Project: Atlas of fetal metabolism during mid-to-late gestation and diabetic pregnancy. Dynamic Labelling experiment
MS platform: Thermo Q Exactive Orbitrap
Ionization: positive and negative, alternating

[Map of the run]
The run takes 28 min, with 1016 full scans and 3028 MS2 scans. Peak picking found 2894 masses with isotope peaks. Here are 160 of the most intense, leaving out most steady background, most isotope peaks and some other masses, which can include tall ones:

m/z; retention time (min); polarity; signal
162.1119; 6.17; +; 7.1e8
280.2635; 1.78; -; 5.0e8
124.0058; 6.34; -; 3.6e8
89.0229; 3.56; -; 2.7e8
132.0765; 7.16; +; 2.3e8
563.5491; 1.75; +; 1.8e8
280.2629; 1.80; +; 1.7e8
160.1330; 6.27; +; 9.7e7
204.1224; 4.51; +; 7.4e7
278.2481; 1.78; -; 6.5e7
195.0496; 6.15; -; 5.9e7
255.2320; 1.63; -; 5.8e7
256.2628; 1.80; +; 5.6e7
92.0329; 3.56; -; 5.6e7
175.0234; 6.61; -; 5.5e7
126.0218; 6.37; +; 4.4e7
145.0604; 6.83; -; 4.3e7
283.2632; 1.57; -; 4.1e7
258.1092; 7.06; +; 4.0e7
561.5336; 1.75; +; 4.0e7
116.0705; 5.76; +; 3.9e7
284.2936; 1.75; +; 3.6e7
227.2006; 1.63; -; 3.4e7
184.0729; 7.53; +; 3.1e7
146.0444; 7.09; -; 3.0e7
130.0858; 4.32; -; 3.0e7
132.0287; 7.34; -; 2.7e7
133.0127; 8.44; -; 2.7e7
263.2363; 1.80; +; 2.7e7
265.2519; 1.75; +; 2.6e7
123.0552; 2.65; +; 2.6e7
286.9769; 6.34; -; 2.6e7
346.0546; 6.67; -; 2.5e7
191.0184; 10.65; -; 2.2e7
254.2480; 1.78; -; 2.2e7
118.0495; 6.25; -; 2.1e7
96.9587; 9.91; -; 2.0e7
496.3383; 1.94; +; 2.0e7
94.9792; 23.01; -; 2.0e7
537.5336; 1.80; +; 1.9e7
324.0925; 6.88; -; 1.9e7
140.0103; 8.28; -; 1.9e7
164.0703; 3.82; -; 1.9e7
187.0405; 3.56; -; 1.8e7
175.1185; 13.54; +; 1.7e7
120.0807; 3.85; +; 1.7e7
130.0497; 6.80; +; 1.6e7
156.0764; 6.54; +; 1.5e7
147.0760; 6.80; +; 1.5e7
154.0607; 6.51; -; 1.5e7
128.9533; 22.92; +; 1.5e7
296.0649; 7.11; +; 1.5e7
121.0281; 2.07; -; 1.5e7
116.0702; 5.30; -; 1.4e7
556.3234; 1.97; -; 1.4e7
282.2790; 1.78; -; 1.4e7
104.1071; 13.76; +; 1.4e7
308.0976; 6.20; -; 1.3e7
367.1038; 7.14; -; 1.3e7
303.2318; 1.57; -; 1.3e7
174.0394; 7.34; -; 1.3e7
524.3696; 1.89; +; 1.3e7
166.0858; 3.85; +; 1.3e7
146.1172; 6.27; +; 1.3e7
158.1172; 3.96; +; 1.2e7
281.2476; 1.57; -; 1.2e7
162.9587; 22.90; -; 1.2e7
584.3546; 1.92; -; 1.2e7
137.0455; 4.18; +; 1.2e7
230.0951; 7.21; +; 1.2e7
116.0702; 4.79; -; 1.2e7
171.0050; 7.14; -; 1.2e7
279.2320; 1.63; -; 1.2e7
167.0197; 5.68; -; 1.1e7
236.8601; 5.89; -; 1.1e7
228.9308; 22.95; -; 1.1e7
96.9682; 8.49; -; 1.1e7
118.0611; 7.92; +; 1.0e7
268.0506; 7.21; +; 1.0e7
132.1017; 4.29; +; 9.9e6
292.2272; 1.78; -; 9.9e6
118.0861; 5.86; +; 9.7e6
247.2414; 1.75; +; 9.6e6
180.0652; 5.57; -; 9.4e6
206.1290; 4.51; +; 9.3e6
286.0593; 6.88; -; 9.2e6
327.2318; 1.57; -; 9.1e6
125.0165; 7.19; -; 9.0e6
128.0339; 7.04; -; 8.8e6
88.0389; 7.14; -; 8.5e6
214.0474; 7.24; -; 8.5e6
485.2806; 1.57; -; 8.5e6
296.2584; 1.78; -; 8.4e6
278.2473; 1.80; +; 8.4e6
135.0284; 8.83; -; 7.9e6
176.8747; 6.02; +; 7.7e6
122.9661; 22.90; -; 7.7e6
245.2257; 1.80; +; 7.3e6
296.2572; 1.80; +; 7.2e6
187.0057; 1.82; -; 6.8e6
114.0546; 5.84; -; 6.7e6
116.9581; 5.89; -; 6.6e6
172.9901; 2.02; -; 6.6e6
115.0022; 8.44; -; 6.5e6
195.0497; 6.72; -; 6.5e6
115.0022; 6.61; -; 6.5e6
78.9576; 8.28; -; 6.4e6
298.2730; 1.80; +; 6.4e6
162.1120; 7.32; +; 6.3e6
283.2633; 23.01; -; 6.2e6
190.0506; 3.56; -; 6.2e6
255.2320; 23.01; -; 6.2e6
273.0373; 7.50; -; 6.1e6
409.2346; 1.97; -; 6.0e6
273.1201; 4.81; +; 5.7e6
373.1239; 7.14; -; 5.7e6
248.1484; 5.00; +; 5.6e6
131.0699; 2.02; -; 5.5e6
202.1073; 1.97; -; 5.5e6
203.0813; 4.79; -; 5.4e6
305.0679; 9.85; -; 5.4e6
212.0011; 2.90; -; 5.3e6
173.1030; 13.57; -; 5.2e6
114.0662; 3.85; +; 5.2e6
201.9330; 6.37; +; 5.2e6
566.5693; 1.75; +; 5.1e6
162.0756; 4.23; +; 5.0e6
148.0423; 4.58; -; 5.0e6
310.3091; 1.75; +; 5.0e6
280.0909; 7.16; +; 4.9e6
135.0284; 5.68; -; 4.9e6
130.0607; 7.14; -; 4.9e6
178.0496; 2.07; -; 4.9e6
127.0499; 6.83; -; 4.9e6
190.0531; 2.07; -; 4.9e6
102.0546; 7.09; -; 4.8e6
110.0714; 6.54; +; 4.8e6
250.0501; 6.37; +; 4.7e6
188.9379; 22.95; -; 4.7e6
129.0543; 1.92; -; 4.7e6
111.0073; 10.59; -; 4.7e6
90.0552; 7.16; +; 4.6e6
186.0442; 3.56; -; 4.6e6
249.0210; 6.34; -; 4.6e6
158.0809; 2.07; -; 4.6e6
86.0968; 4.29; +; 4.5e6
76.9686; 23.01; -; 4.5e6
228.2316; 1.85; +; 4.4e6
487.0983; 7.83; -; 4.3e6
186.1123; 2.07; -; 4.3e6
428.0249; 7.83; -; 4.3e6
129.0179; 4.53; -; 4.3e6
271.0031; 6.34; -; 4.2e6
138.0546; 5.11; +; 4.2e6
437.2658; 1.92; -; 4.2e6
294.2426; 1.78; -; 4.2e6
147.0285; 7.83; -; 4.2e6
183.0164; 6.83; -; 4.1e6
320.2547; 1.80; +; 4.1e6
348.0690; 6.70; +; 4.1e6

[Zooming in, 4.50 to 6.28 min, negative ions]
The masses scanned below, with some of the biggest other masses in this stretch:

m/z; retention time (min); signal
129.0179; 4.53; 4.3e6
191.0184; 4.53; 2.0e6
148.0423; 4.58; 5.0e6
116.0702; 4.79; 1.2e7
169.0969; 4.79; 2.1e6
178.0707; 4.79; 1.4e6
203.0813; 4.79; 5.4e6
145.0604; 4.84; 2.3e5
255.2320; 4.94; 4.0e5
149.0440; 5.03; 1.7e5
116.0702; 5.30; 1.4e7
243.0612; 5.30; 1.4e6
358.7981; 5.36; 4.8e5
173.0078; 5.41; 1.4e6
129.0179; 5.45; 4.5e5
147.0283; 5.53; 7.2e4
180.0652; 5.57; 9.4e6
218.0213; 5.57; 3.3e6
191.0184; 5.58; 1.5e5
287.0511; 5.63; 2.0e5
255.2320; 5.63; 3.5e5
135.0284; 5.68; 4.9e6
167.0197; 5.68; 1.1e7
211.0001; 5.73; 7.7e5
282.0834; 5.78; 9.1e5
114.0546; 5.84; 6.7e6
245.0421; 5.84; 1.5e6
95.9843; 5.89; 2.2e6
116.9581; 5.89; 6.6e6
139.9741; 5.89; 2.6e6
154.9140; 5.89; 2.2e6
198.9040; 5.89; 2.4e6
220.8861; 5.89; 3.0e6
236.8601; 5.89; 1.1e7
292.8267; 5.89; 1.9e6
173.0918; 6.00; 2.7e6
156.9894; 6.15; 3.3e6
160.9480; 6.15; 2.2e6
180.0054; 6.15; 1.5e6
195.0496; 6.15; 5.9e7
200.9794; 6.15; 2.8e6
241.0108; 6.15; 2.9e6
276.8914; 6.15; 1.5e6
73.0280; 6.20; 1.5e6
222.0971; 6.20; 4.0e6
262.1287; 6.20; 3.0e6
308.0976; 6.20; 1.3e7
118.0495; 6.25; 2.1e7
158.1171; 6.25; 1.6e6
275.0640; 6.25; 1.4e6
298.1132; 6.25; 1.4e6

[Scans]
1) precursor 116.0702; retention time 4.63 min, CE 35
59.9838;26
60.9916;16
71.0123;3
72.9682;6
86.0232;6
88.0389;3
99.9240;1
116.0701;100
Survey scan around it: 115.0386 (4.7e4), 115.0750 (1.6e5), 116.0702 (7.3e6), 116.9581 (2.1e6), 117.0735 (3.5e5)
Losses from the precursor: C2H4 to 88.0389, C2H7N to 71.0123.

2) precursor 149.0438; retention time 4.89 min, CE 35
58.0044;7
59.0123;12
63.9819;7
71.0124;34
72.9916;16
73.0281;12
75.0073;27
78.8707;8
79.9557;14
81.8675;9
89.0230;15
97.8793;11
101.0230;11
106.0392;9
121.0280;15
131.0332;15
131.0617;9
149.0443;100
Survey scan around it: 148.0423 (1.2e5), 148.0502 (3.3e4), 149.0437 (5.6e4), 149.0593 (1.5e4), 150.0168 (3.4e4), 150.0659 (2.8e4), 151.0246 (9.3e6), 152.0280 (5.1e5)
Losses from the precursor: H2O to 131.0332, HNCO to 106.0392, C2H4O2 to 89.0230.

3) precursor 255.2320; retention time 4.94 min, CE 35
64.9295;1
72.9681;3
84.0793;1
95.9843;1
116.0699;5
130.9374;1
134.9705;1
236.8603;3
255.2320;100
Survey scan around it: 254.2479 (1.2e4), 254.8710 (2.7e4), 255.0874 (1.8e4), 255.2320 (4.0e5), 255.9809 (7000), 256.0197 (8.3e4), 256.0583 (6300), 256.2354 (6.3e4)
Tentative composition C16H31O2-.

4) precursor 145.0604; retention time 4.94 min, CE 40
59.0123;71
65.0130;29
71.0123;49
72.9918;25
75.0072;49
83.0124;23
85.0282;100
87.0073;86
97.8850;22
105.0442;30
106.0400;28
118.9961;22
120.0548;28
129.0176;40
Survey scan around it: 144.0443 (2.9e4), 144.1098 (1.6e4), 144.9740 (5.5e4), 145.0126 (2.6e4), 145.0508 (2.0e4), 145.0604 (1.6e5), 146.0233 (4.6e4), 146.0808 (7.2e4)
Ion formula C5H9N2O3-; adduct and structure open. A better scan would help confirm this.

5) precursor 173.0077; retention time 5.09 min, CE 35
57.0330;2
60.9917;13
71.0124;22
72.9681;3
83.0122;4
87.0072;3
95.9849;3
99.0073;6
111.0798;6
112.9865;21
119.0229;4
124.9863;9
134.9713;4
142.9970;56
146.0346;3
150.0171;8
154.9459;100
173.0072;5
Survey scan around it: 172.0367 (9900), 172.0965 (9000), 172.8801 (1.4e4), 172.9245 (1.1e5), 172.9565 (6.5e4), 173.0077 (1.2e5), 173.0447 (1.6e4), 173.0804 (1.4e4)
Ion formula C6H5O6-; adduct and structure open. A better scan would help confirm this. Some main peaks are unassigned, so the spectrum may be mixed. The spectrum may be mixed.

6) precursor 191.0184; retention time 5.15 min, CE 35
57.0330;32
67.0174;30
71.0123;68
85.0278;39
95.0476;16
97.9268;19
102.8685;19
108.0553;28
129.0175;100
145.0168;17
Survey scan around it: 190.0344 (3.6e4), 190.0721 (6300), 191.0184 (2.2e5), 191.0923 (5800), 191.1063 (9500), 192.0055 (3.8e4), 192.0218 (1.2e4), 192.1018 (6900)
Ion formula C6H7O7-; adduct and structure open. Some main peaks are unassigned, so the spectrum may be mixed.

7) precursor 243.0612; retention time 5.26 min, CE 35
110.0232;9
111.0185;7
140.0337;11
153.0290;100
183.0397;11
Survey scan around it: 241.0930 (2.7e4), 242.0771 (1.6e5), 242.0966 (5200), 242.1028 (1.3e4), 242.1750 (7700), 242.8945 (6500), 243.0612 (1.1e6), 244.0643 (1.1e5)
Ion formula C9H11N2O6-; adduct and structure open.

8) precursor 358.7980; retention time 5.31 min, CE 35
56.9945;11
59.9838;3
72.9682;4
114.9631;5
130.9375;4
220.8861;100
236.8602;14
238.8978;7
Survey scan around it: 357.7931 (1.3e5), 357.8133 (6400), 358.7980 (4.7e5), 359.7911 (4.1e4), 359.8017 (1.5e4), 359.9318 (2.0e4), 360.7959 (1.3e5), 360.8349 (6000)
Likely inorganic or metal-containing ion.

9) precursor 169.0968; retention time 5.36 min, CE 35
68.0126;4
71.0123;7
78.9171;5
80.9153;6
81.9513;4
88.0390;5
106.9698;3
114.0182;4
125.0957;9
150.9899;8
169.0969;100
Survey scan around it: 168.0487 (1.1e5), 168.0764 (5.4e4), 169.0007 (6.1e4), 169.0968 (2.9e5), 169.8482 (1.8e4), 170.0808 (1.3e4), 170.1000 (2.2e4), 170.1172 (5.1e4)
Tentative composition C8H13N2O2-. The call may need more than this one scan.

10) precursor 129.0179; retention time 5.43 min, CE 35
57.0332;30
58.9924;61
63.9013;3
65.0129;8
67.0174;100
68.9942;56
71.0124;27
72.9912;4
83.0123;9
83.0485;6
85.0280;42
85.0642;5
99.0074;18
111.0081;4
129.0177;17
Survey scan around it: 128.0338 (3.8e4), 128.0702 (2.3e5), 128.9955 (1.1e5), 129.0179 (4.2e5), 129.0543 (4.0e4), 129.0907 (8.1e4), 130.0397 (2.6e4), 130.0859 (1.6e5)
Losses from the precursor: CH2O to 99.0074, CO2 to 85.0280.

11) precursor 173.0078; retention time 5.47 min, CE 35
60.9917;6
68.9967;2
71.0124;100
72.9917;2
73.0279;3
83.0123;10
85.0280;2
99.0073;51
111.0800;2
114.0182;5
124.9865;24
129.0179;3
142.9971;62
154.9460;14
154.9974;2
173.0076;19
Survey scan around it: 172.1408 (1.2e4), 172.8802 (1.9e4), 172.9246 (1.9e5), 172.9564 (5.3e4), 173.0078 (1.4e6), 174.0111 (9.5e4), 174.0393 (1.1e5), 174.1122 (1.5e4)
Ion formula C6H5O6-; adduct and structure open. A better scan would help confirm this.

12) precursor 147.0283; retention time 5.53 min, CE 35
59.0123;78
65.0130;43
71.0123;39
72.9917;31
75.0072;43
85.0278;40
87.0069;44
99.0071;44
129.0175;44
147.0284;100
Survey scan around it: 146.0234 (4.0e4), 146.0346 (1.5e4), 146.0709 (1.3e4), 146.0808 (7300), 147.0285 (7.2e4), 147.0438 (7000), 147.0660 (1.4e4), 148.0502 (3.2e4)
Ion formula C5H7O5-; adduct and structure open. Some main peaks are unassigned, so the spectrum may be mixed.

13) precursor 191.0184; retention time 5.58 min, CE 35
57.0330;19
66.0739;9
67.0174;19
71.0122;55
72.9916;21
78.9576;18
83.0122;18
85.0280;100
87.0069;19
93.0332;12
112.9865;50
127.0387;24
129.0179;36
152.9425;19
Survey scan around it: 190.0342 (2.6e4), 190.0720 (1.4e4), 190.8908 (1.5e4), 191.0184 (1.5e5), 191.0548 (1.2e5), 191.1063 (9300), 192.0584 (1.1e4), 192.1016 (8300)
Ion formula C6H7O7-; adduct and structure open. A better scan would help confirm this. The spectrum may be mixed.

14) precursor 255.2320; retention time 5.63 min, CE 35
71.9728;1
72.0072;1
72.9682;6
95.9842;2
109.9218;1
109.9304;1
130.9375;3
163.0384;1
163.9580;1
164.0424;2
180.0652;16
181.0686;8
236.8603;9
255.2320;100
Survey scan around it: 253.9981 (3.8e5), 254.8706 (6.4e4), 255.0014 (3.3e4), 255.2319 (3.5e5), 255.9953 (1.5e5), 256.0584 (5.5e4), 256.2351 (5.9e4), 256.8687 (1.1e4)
Likely formula C16H32O2 ([M-H]-, ion C16H31O2-).

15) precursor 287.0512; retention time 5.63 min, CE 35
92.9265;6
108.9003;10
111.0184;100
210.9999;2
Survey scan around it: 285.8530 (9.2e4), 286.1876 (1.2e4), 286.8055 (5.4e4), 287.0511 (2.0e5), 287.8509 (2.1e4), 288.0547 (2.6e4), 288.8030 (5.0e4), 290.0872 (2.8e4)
Likely inorganic or metal-containing ion.

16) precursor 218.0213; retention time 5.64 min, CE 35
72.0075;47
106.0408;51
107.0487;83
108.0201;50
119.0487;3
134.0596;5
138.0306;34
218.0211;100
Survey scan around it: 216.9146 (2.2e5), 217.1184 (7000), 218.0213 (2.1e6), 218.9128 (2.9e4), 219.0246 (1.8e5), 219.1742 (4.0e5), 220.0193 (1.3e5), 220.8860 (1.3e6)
Low-mass fragments fit 138.0306 C5H4N3O2-, 108.0201 C4H2N3O-.

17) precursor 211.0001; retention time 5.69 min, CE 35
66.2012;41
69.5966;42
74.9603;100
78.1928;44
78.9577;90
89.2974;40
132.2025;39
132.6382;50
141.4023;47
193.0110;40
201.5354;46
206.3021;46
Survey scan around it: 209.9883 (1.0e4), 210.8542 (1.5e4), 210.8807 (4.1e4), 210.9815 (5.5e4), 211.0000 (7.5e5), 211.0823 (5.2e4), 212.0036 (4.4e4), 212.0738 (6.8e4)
Ion formula C5H8O7P-; adduct and structure open. A better scan would help confirm this. Some main peaks are unassigned, so the spectrum may be mixed.

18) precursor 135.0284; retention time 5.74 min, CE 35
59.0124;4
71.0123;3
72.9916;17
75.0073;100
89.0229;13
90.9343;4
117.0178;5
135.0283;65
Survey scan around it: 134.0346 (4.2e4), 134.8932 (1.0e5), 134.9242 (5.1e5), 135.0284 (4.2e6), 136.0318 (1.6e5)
Losses from the precursor: CH2O2 to 89.0229, C2H4O2 to 75.0073.

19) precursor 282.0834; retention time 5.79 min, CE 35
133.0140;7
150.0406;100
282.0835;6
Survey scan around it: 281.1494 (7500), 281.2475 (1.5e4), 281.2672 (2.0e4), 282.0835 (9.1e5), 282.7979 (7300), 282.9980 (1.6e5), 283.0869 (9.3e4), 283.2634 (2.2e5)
[M-H]- of C10H13N5O5; probably Guanosine, Nc1nc2c(ncn2C2OC(CO)C(O)C2O)c(=O)[nH]1 or a near isomer.
Chance of each structure for C10H13N5O5 [M-H]-:
Guanosine, Nc1nc2c(ncn2C2OC(CO)C(O)C2O)c(=O)[nH]1, p=0.26
Nc1nc2c(ncn2C2(O)COC(CO)C2O)c(=O)[nH]1, p=0.04
other, p=0.70
Peaks:
282.0835: C10H12N5O5- precursor
150.0406: C4H8NO5-
133.0140: C4H5O5-

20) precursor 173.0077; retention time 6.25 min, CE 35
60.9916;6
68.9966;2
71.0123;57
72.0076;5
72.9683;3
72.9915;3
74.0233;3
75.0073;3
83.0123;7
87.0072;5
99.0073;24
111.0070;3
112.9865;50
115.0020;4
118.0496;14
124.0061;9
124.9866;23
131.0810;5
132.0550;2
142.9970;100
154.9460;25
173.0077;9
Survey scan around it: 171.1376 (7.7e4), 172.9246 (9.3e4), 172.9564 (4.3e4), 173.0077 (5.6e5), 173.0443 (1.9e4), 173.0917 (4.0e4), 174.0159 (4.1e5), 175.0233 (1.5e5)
Tentative composition C6H5O6-. A better scan would help confirm this.

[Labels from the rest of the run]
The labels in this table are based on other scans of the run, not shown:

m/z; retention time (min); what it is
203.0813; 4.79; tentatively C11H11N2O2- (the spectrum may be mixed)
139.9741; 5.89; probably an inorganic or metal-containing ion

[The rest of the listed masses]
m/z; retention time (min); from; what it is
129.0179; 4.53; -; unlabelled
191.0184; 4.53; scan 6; probably C6H7O7- (the spectrum may be mixed)
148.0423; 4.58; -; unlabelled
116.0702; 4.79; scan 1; unlabelled
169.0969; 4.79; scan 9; tentatively C8H13N2O2-
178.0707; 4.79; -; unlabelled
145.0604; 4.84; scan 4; probably C5H9N2O3-
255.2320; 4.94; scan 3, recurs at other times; tentatively C16H31O2- (perhaps background, or a peak's tail)
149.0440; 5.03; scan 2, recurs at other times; unlabelled (perhaps background, or a peak's tail)
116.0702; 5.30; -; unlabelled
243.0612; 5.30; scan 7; probably C9H11N2O6-
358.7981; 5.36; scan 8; probably an inorganic or metal-containing ion
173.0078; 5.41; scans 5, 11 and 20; probably C6H5O6- (the spectrum may be mixed)
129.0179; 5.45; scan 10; unlabelled
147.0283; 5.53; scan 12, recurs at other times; probably C5H7O5- (the spectrum may be mixed) (perhaps background, or a peak's tail)
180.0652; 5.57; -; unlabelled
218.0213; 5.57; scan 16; unlabelled
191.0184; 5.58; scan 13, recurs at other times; probably C6H7O7- (the spectrum may be mixed) (perhaps background, or a peak's tail)
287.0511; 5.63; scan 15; probably an inorganic or metal-containing ion
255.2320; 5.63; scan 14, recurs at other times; probably C16H32O2 [M-H]- (perhaps background, or a peak's tail)
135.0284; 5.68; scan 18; unlabelled
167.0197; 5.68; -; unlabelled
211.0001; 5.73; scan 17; probably C5H8O7P- (the spectrum may be mixed)
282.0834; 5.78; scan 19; likely Guanosine or an isomer, C10H13N5O5 [M-H]-
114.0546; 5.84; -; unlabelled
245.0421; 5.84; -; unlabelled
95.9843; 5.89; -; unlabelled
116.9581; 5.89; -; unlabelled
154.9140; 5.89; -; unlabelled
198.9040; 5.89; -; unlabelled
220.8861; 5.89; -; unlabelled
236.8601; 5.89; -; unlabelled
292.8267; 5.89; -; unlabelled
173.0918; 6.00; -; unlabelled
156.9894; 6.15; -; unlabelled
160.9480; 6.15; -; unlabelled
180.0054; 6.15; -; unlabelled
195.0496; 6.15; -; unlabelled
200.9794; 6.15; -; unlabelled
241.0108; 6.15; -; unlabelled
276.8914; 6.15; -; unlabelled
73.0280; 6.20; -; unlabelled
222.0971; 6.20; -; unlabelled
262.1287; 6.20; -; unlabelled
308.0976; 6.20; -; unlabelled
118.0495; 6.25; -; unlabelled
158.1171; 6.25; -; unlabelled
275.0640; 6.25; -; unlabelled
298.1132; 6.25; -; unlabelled